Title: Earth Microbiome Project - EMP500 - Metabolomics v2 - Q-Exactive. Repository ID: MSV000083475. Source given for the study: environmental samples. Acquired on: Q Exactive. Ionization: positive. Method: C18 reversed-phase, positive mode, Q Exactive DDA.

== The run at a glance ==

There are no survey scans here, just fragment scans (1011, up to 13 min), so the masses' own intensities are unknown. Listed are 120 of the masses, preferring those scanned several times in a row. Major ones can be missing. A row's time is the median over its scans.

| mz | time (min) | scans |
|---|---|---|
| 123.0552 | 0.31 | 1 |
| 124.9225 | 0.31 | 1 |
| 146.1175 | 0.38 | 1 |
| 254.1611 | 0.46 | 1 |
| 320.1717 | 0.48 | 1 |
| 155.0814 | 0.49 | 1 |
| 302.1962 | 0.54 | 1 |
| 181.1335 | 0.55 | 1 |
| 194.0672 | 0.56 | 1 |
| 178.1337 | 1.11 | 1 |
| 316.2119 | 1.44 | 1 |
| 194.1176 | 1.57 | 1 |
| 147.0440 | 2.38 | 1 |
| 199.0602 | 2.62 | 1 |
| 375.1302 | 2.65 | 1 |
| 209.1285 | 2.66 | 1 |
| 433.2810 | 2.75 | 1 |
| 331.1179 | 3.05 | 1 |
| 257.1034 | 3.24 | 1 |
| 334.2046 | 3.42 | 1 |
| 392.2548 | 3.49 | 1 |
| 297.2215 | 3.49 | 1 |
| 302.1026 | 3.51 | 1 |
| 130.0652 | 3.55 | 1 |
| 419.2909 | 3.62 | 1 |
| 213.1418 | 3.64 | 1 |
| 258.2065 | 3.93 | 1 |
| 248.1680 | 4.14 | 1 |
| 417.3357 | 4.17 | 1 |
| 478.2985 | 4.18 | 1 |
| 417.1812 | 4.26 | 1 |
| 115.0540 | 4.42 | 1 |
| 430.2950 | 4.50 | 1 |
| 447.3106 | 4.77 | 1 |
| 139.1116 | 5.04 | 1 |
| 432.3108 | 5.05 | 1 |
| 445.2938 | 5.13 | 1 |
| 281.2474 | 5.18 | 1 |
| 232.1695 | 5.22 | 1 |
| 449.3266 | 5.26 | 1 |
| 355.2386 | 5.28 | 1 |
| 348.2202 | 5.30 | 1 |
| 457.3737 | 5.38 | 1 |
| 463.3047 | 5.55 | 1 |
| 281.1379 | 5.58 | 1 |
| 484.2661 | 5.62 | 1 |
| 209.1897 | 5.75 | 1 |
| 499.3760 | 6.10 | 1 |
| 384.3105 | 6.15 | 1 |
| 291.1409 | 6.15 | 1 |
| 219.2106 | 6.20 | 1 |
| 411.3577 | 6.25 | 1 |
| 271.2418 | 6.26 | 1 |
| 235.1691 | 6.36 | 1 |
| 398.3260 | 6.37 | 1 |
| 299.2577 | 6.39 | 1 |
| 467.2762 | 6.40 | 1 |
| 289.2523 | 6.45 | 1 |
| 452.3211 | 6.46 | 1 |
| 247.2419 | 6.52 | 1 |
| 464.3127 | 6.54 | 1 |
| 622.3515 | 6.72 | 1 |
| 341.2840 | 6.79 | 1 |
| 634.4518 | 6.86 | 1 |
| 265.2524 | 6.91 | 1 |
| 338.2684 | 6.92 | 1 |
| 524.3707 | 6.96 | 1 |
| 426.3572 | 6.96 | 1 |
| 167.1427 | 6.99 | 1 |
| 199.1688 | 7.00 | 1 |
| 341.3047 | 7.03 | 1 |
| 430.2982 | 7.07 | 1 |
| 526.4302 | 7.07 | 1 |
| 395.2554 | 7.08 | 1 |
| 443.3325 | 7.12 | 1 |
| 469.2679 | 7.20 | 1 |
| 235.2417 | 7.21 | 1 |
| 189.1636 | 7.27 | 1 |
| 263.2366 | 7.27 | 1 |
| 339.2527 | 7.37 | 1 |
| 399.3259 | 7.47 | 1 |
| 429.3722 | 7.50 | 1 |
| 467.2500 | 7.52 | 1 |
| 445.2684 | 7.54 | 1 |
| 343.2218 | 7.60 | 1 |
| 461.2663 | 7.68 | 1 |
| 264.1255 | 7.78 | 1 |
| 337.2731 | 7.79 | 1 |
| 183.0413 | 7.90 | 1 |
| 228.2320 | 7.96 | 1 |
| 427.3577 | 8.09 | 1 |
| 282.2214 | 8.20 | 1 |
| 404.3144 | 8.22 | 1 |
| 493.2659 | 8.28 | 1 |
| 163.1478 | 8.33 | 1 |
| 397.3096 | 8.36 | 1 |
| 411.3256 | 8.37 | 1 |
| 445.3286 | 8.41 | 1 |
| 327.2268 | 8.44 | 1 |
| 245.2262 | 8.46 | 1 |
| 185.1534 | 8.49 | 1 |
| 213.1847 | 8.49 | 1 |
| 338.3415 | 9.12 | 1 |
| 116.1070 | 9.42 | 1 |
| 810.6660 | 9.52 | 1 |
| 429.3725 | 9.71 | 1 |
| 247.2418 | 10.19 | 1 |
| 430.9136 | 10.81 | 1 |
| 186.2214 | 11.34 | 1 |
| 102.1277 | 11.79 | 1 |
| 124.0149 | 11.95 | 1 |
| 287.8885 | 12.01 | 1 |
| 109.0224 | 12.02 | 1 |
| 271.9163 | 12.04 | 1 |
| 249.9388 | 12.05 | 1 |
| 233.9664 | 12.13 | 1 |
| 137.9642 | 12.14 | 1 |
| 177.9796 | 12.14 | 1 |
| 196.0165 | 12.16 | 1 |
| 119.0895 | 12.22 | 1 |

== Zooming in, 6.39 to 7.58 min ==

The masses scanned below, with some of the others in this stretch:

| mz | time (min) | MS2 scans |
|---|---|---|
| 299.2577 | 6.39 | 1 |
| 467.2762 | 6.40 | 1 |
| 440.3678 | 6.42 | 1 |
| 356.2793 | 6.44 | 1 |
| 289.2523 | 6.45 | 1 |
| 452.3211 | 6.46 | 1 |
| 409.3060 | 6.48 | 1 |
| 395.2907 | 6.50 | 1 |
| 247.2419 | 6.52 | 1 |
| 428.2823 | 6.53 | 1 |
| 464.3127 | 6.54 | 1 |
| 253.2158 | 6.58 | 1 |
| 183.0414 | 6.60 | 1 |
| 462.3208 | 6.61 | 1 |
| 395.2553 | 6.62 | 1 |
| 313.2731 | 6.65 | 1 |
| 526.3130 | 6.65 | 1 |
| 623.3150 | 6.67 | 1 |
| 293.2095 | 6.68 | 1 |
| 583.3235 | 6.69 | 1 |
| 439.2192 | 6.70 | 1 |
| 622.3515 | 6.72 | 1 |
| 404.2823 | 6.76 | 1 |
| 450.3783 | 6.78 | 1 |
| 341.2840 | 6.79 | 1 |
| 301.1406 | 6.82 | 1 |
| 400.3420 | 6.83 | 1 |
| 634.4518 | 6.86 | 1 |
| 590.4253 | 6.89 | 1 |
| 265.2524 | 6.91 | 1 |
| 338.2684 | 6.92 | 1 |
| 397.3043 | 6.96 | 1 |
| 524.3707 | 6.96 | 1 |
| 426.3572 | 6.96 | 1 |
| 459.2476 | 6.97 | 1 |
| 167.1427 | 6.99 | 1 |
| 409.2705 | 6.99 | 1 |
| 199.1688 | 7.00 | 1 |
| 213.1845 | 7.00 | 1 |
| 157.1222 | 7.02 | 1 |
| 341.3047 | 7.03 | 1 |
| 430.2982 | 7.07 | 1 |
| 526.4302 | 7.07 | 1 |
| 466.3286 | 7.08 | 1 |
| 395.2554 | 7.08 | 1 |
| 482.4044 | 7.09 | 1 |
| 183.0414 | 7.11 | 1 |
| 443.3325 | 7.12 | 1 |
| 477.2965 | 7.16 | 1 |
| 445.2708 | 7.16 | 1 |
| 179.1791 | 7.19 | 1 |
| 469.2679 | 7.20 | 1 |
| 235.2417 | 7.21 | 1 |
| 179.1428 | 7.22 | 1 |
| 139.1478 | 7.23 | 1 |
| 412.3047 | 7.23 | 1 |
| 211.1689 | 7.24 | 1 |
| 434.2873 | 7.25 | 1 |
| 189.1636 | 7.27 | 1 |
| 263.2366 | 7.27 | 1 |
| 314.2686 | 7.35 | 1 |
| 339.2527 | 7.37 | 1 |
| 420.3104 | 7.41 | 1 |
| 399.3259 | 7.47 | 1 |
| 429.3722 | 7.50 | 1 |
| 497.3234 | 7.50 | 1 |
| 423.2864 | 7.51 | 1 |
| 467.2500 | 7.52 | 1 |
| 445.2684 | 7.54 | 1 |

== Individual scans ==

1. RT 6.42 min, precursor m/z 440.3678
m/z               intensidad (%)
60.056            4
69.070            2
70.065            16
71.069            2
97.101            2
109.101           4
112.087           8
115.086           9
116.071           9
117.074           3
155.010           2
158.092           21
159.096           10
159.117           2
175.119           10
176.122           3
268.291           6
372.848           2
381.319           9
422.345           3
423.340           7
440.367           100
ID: Tentative composition C24H47N4O3+. The selected precursor is its M+1 isotope peak.

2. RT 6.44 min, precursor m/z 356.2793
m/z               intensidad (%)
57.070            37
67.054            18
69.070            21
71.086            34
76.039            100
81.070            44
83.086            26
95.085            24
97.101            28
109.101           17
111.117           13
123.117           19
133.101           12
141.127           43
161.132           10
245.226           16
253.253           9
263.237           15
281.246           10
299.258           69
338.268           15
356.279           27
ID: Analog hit: FA 18:1 amide of glycine | [M+H]+ | delta +15.9949 | +O. Formula C20H37NO4, [M+H]+. The scaffold is a hypothesis.
Peaks:
- 57.070 C4H9+
- 67.054 C5H7+
- 69.070 C5H9+
- 71.086 C5H11+
- 76.039 C2H6NO2+
- 81.070 C6H9+
- 83.086 C6H11+
- 95.085 C7H11+
- 97.101 C7H13+
- 109.101 C8H13+
- 111.117 C8H15+
- 123.117 C9H15+
- 141.127 C9H17O+
- 263.237 C18H31O+ (C2H7NO3 lost)
- 299.258 C18H35O3+ (C2H3NO lost)
- 356.279 C20H38NO4+ (precursor)

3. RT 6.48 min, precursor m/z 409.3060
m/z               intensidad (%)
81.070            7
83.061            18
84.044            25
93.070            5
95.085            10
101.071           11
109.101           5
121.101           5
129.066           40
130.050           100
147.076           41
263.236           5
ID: Ion C23H41N2O4+, likely [M+H]+ of C23H40N2O4; structure open. Class: Carboxylic acids and derivatives.
Peaks:
- 81.070 C6H9+
- 83.061 C4H7N2+
- 84.044 C4H6NO+
- 93.070 C7H9+
- 95.085 C7H11+
- 101.071 C4H9N2O+
- 109.101 C8H13+
- 121.101 C9H13+
- 129.066 C5H9N2O2+
- 130.050 C5H8NO3+
- 147.076 C5H11N2O3+
- 263.236 C18H31O+

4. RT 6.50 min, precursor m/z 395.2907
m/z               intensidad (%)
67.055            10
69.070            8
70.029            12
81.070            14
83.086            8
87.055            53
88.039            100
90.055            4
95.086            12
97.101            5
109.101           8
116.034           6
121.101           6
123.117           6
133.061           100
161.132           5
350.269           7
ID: Tentatively the lipid FA 18:2 amide of asparagine (C22H38N2O4, [M+H]+).
Peaks:
- 67.055 C5H7+
- 69.070 C5H9+
- 70.029 C3H4NO+
- 81.070 C6H9+
- 83.086 C6H11+
- 87.055 C3H7N2O+
- 88.039 C3H6NO2+
- 90.055 C3H8NO2+
- 95.086 C7H11+
- 97.101 C7H13+
- 109.101 C8H13+
- 116.034 C4H6NO3+
- 121.101 C9H13+
- 123.117 C9H15+
- 133.061 C4H9N2O3+
- 161.132 C12H17+
- 350.269 C21H36NO3+ (CH3NO lost)

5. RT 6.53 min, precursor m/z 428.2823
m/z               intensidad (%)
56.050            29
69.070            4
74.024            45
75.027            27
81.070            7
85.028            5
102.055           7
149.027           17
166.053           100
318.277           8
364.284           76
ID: Ion C23H42NO4S+, likely [M+H]+ of C23H41NO4S; structure open. Class: Carboxylic acids and derivatives.
Peaks:
- 56.050 C3H6N+
- 69.070 C5H9+
- 74.024 C2H4NO2+
- 75.027 C3H7S+
- 81.070 C6H9+
- 85.028 C4H5O2+
- 102.055 C4H8NO2+
- 149.027 C5H9O3S+
- 166.053 C5H12NO3S+
- 364.284 C22H38NO3+ (CH4OS lost)

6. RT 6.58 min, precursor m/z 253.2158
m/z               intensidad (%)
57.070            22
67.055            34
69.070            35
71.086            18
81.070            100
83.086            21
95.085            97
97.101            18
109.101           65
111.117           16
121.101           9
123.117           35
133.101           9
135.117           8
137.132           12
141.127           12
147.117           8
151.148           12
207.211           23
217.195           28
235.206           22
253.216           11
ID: Level 3: related to the [M+H-2H2O]+ ion of 8-hydroxy-8-(3-octyloxiran-2-yl)octanoic acid, CCCCCCCCC1OC1C(O)CCCCCCC(=O)O, with -C2H2 (-26.0157 Da). That gives C16H29O2+. The scaffold is a hypothesis.
Peaks:
- 57.070 C4H9+
- 67.055 C5H7+
- 69.070 C5H9+
- 71.086 C5H11+
- 81.070 C6H9+
- 83.086 C6H11+
- 95.085 C7H11+
- 97.101 C7H13+
- 109.101 C8H13+
- 111.117 C8H15+
- 121.101 C9H13+
- 123.117 C9H15+
- 133.101 C10H13+
- 135.117 C10H15+
- 137.132 C10H17+
- 141.127 C9H17O+
- 151.148 C11H19+
- 207.211 C15H27+ (CH2O2 lost)
- 217.195 C16H25+ (2 H2O lost)
- 235.206 C16H27O+ (H2O lost)
- 253.216 C16H29O2+ (precursor)

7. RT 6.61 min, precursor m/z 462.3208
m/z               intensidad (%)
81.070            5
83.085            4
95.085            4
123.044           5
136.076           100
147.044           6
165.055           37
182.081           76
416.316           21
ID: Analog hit: Tyr-C15:0 | CCCCCCCCCCCCCCC(=O)NC(Cc1ccc(O)cc1)C(=O)O | [M+H]+ | delta +56.0262 | +C3H4O. That gives C27H43NO5 ([M+H]+).
Peaks:
- 81.070 C6H9+
- 83.085 C6H11+
- 95.085 C7H11+
- 123.044 C7H7O2+
- 136.076 C8H10NO+
- 147.044 C9H7O2+
- 165.055 C9H9O3+
- 182.081 C9H12NO3+
- 416.316 C26H42NO3+ (CH2O2 lost)

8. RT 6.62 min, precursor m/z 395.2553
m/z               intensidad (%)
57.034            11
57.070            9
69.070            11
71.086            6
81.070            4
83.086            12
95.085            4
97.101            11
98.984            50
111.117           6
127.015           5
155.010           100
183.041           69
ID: Tentatively the lipid LPA O-16:1 (C19H39O6P, [M+H]+).
Peaks:
- 57.034 C3H5O+
- 57.070 C4H9+
- 69.070 C5H9+
- 71.086 C5H11+
- 81.070 C6H9+
- 83.086 C6H11+
- 95.085 C7H11+
- 97.101 C7H13+
- 98.984 H4O4P+
- 111.117 C8H15+
- 127.015 C2H8O4P+
- 155.010 C3H8O5P+
- 183.041 C5H12O5P+

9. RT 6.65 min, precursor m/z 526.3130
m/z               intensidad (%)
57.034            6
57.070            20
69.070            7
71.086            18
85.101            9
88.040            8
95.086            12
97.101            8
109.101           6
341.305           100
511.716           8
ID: Composition C24H49NO9P+; not identified further. Class: Glycerophospholipids.
Peaks:
- 57.034 C3H5O+
- 57.070 C4H9+
- 69.070 C5H9+
- 71.086 C5H11+
- 85.101 C6H13+
- 88.040 C3H6NO2+
- 95.086 C7H11+
- 97.101 C7H13+
- 109.101 C8H13+
- 341.305 C21H41O3+

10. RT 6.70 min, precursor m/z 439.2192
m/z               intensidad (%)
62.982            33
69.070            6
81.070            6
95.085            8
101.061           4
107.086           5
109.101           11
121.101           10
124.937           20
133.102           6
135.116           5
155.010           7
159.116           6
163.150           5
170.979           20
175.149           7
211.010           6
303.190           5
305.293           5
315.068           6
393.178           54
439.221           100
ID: Elutes with scan 8, and together they fit one molecule, C19H39O6P, as [M+H]+ there and [M+2Na-H]+ here. Going by this scan only: Neutral losses: C2H6O to 393.178. Low-mass fragments fit 159.116 C12H15+, 135.116 C10H15+, 121.101 C9H13+, 109.101 C8H13+, 107.086 C8H11+, 95.085 C7H11+, 81.070 C6H9+, 69.070 C5H9+.

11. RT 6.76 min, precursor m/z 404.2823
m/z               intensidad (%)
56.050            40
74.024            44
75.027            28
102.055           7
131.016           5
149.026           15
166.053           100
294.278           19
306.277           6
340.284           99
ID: Ion C21H42NO4S+, likely [M+H]+ of C21H41NO4S; structure open. Class: Carboxylic acids and derivatives.
Ranked candidates for C21H41NO4S [M+H]+:
- 2-(hexadecanoylamino)-4-methylsulfinylbutanoic acid, CCCCCCCCCCCCCCCC(=O)NC(CCS(C)=O)C(=O)O (in silico), p=16%
- other, p=84%
Peaks:
- 56.050 C3H6N+
- 74.024 C2H4NO2+
- 75.027 C3H7S+
- 102.055 C4H8NO2+
- 131.016 C5H7O2S+
- 149.026 C5H9O3S+
- 166.053 C5H12NO3S+
- 340.284 C20H38NO3+ (CH4OS lost)

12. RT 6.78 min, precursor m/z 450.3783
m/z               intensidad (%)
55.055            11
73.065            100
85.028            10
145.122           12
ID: Ion C24H52NO6+, likely [M+NH4]+ of C24H48O6; structure open.
Ranked candidates for C24H48O6 [M+NH4]+:
- 1,6,11,16,21,26-hexaoxacyclotriacontane, C1CCOCCCCOCCCCOCCCCOCCCCOCCCCOC1, p=48%
- other, p=52%
Peaks:
- 55.055 C4H7+
- 73.065 C4H9O+
- 85.028 C4H5O2+
- 145.122 C8H17O2+

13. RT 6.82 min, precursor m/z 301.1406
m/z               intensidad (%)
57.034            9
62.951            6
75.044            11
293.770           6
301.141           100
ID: Composition C16H22NaO4+; not identified further.
Ranked candidates for C16H22O4 [M+Na]+:
- Penicitrinol D, COC1(C)CC2OC(C)C(C)c3c(C)c(O)cc(c32)O1, p=12%
- other, p=88%
Peaks:
- 57.034 C3H5O+
- 75.044 C3H7O2+
- 301.141 C16H22NaO4+ (precursor)

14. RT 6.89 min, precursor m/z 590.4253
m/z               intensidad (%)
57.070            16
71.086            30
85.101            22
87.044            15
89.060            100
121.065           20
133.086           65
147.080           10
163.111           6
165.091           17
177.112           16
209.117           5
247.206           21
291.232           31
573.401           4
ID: Ion C31H60NO9+, likely [M+NH4]+ of C31H56O9; structure open. Class: Phenol ethers.
Ranked candidates for C31H56O9 [M+NH4]+:
- CCCCCCCCCc1ccc(OCCOCCOCCOCCOCCOCCOCCOCCO)cc1, p=42%
- CCCCCCC(C)(C)c1ccc(OCCOCCOCCOCCOCCOCCOCCOCCO)cc1, p=7%
- CCC(C)CCC(CC)c1ccc(OCCOCCOCCOCCOCCOCCOCCOCCO)cc1, p=3%
- other, p=48%
Peaks:
- 57.070 C4H9+
- 71.086 C5H11+
- 85.101 C6H13+
- 87.044 C4H7O2+
- 121.065 C8H9O+
- 147.080 C10H11O+
- 163.111 C11H15O+
- 165.091 C10H13O2+
- 209.117 C12H17O3+
- 247.206 C17H27O+
- 291.232 C19H31O2+

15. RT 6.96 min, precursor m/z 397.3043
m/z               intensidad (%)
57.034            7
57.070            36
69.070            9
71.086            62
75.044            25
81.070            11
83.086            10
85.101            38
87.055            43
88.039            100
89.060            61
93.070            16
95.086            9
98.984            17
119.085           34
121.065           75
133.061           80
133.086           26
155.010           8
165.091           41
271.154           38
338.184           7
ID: Low-mass fragments fit 165.091 C10H13O2+, 133.086 C6H13O3+, 121.065 C8H9O+, 119.085 C9H11+, 95.086 C7H11+, 93.070 C7H9+, 89.060 C4H9O2+, 88.039 C3H6NO2+, 87.055 C3H7N2O+, 85.101 C6H13+, 83.086 C6H11+, 81.070 C6H9+, 75.044 C3H7O2+, 71.086 C5H11+, 69.070 C5H9+, 57.034 C3H5O+. Often a marker: 133.086 (polyethylene glycol unit), 89.060 (polyethylene glycol unit); isomers are possible. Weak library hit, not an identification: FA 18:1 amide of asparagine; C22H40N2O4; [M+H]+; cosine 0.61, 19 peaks. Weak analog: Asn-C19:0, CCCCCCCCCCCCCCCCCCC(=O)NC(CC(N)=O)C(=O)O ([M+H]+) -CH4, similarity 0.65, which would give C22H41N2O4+.

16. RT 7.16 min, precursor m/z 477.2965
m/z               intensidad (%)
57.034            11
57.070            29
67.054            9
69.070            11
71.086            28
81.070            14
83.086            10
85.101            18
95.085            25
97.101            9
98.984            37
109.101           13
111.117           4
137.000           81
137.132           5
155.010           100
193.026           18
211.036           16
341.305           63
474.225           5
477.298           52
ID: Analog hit: LPA 18:0 | [M+Na]+ | delta +16.0313 | +CH4. Ion C22H47NaO7P+, neutral C22H47O7P. Treat the relationship as a lead only.
Peaks:
- 57.034 C3H5O+
- 57.070 C4H9+
- 67.054 C5H7+
- 69.070 C5H9+
- 71.086 C5H11+
- 81.070 C6H9+
- 83.086 C6H11+
- 85.101 C6H13+
- 95.085 C7H11+
- 97.101 C7H13+
- 109.101 C8H13+
- 111.117 C8H15+
- 137.132 C10H17+
- 341.305 C21H41O3+
- 477.298 C22H47NaO7P+ (precursor)

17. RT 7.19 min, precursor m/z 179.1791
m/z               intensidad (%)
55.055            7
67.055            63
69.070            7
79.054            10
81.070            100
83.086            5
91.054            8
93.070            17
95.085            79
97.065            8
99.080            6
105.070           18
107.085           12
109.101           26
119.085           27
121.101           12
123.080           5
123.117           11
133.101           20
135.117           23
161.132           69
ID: Composition C13H23+; not identified further.
Peaks:
- 55.055 C4H7+
- 67.055 C5H7+
- 69.070 C5H9+
- 79.054 C6H7+
- 81.070 C6H9+ (C7H14 lost)
- 83.086 C6H11+ (C7H12 lost)
- 93.070 C7H9+ (C6H14 lost)
- 95.085 C7H11+ (C6H12 lost)
- 107.085 C8H11+ (C5H12 lost)
- 109.101 C8H13+ (C5H10 lost)
- 121.101 C9H13+ (C4H10 lost)
- 123.117 C9H15+ (C4H8 lost)
- 135.117 C10H15+ (C3H8 lost)

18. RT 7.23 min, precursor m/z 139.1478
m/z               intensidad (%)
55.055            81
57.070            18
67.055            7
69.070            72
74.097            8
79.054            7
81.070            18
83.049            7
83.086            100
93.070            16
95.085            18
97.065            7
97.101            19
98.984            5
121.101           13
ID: Composition C10H19+; not identified further.
Peaks:
- 55.055 C4H7+ (C6H12 lost)
- 57.070 C4H9+ (C6H10 lost)
- 67.055 C5H7+ (C5H12 lost)
- 69.070 C5H9+ (C5H10 lost)
- 81.070 C6H9+ (C4H10 lost)
- 83.086 C6H11+ (C4H8 lost)
- 95.085 C7H11+ (C3H8 lost)
- 97.101 C7H13+ (C3H6 lost)

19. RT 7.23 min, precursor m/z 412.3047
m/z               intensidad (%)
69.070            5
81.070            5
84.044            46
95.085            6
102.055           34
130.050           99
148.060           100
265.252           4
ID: Tentatively the lipid FA 18:1 amide of glutamic acid (C23H41NO5, [M+H]+).
Peaks:
- 69.070 C5H9+
- 81.070 C6H9+
- 84.044 C4H6NO+
- 95.085 C7H11+
- 102.055 C4H8NO2+
- 130.050 C5H8NO3+
- 148.060 C5H10NO4+
- 265.252 C18H33O+

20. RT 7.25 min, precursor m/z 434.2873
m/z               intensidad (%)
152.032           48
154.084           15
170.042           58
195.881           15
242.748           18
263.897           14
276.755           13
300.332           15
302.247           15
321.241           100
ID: Elutes with scan 19, and the two masses fit one molecule, C23H41NO5, as [M+H]+ there and [M+Na]+ here. From this scan alone: Tentative formulas, best first: C23H41NNaO5+, score 0.09.

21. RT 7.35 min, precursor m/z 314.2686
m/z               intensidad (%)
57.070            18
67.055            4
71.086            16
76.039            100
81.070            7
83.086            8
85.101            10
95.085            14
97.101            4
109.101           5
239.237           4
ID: C18H35NO3, seen as [M+H]+. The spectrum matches N-palmitoylglycine, CCCCCCCCCCCCCCCC(=O)NCC(=O)O (MSI level 2). Branching and double-bond position are not determined by this spectrum. (Organic acids and derivatives / Carboxylic acids and derivatives).
Peaks:
- 57.070 C4H9+
- 67.055 C5H7+
- 71.086 C5H11+
- 76.039 C2H6NO2+
- 81.070 C6H9+
- 83.086 C6H11+
- 85.101 C6H13+
- 95.085 C7H11+
- 97.101 C7H13+
- 109.101 C8H13+

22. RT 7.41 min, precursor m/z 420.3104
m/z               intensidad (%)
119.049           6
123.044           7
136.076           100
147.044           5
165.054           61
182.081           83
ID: Neutral formula C25H41NO4 ([M+H]+); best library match Tyr-C16:0, SMILES C(CCCCCCCC)CCCCCCC(=O)NC(Cc1ccc(O)cc1)C(=O)O. The spectrum does not place double bonds or branches. Compound class: Organic acids and derivatives / Carboxylic acids and derivatives.
Peaks:
- 119.049 C8H7O+
- 123.044 C7H7O2+
- 136.076 C8H10NO+
- 147.044 C9H7O2+
- 165.054 C9H9O3+
- 182.081 C9H12NO3+

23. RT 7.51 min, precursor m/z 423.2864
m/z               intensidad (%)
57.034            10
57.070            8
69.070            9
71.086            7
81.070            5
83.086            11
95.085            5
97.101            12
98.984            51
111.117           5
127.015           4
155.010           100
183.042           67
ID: Likely the lipid LPA O-18:1 (C21H43O6P, [M+H]+).
Peaks:
- 57.034 C3H5O+
- 57.070 C4H9+
- 69.070 C5H9+
- 71.086 C5H11+
- 81.070 C6H9+
- 83.086 C6H11+
- 95.085 C7H11+
- 97.101 C7H13+
- 98.984 H4O4P+
- 111.117 C8H15+
- 127.015 C2H8O4P+
- 155.010 C3H8O5P+
- 183.042 C5H12O5P+

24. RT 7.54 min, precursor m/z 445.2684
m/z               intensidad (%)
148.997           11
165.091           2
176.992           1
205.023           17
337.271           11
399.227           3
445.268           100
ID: Elutes with scan 23, and the two masses fit one molecule, C21H43O6P, as [M+H]+ there and [M+Na]+ here. The ion is then C21H43NaO6P+.
Ranked candidates for C21H43O6P [M+Na]+:
- CCCCCCCCCCCCCCCC1OCC(COP(=O)(O)OCC)O1 (in silico), p=11%
- CCCCCCCCCCCCCCCC1OCC(COP(=O)(OC)OC)O1, p=9%
- CCCCCCCCCCCCCCC=COCC(O)COP(=O)(O)OCC (in silico), p=4%
- other, p=76%
Peaks:
- 148.997 C2H7NaO4P+
- 165.091 C10H13O2+
- 176.992 C3H7NaO5P+
- 205.023 C5H11NaO5P+
- 337.271 C19H38NaO3+
- 399.227 C19H37NaO5P+ (C2H6O lost)
- 445.268 C21H43NaO6P+ (precursor)

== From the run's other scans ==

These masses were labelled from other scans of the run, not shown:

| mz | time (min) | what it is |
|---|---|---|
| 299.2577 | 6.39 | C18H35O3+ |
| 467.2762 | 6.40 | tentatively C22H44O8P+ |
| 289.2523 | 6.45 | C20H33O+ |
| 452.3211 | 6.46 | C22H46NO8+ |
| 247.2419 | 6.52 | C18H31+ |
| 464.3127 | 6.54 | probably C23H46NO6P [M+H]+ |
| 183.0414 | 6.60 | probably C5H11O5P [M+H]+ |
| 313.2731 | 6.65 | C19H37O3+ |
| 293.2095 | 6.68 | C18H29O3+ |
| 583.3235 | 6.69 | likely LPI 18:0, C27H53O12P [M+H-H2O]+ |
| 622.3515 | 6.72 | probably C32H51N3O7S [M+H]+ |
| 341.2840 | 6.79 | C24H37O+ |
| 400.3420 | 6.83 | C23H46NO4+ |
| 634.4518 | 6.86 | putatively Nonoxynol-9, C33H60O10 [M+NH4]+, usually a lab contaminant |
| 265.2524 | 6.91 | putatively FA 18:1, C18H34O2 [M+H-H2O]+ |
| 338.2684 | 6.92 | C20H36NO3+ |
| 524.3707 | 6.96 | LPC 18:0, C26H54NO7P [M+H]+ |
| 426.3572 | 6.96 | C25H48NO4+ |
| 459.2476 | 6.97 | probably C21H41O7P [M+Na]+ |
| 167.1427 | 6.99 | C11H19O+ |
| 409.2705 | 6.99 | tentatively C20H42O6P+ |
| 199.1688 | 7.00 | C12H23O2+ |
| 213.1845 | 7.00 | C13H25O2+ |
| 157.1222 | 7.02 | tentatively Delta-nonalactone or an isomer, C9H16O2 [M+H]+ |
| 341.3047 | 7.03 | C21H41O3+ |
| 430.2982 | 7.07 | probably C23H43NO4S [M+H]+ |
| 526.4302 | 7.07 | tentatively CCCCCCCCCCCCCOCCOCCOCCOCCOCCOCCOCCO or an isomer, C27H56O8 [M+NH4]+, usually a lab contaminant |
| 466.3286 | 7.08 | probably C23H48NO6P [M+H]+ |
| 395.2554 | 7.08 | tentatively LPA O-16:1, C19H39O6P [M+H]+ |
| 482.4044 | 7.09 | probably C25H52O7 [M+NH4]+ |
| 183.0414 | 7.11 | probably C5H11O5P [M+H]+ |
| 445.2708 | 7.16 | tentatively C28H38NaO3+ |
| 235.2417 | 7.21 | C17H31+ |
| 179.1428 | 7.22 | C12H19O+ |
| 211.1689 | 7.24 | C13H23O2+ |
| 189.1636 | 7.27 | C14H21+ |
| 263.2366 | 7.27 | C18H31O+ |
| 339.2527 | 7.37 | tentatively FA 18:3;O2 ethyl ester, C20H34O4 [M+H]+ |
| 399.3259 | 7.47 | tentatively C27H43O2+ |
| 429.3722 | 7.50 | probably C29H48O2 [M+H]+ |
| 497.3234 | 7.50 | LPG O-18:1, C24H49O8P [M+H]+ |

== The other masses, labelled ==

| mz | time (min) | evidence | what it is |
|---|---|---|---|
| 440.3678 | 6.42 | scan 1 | perhaps an isotope peak of C24H47N4O3+ |
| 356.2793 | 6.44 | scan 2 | probably C20H37NO4 [M+H]+ |
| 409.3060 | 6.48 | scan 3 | probably C23H40N2O4 [M+H]+ |
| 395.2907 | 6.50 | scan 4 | tentatively FA 18:2 amide of asparagine, C22H38N2O4 [M+H]+ |
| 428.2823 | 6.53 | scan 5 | probably C23H41NO4S [M+H]+ |
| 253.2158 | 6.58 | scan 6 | C16H29O2+ |
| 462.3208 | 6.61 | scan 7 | probably C27H43NO5 [M+H]+ |
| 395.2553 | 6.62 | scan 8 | tentatively LPA O-16:1, C19H39O6P [M+H]+ |
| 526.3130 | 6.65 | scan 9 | C24H49NO9P+ |
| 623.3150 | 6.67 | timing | probably [M+Na]+ of the molecule that gives 583.3235 (likely LPI 18:0) |
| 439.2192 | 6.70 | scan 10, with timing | probably [M+2Na-H]+ of the molecule that gives 395.2553 (tentatively LPA O-16:1) |
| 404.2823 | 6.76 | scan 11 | probably C21H41NO4S [M+H]+ |
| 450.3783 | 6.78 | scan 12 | probably C24H48O6 [M+NH4]+ |
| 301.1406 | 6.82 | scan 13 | C16H22NaO4+ |
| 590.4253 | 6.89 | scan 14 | probably C31H56O9 [M+NH4]+, in a PEG-type series, so probably a contaminant |
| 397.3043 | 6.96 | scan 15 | unknown |
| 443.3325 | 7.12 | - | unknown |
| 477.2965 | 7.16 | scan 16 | probably C22H47O7P [M+Na]+ |
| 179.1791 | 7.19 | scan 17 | C13H23+ |
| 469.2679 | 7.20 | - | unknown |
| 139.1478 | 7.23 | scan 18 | C10H19+ |
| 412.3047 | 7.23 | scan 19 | tentatively FA 18:1 amide of glutamic acid, C23H41NO5 [M+H]+ |
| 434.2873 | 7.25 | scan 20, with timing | probably [M+Na]+ of the molecule that gives 412.3047 (tentatively FA 18:1 amide of glutamic acid) |
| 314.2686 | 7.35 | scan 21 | putatively N-palmitoylglycine or an isomer, C18H35NO3 [M+H]+ |
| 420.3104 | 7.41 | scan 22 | putatively Tyr-C16:0 or an isomer, C25H41NO4 [M+H]+ |
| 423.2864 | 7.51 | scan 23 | likely LPA O-18:1, C21H43O6P [M+H]+ |
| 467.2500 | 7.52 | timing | probably [M+2Na-H]+ of the molecule that gives 423.2864 (likely LPA O-18:1) |
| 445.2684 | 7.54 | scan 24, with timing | probably [M+Na]+ of the molecule that gives 423.2864 (likely LPA O-18:1) |

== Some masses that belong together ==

- At 6.62 min, 2 masses probably come from one molecule, tentatively LPA O-16:1 (C19H39O6P): 395.2553 [M+H]+ and 439.2192 [M+2Na-H]+.
- At 6.69 min, 2 masses probably come from one molecule, likely LPI 18:0 (C27H53O12P): 583.3235 [M+H-H2O]+ and 623.3150 [M+Na]+.
- At 7.23 min, 2 masses probably come from one molecule, tentatively FA 18:1 amide of glutamic acid (C23H41NO5): 412.3047 [M+H]+ and 434.2873 [M+Na]+.
- At 7.51 min, 3 masses probably come from one molecule, likely LPA O-18:1 (C21H43O6P): 423.2864 [M+H]+, 445.2684 [M+Na]+ and 467.2500 [M+2Na-H]+.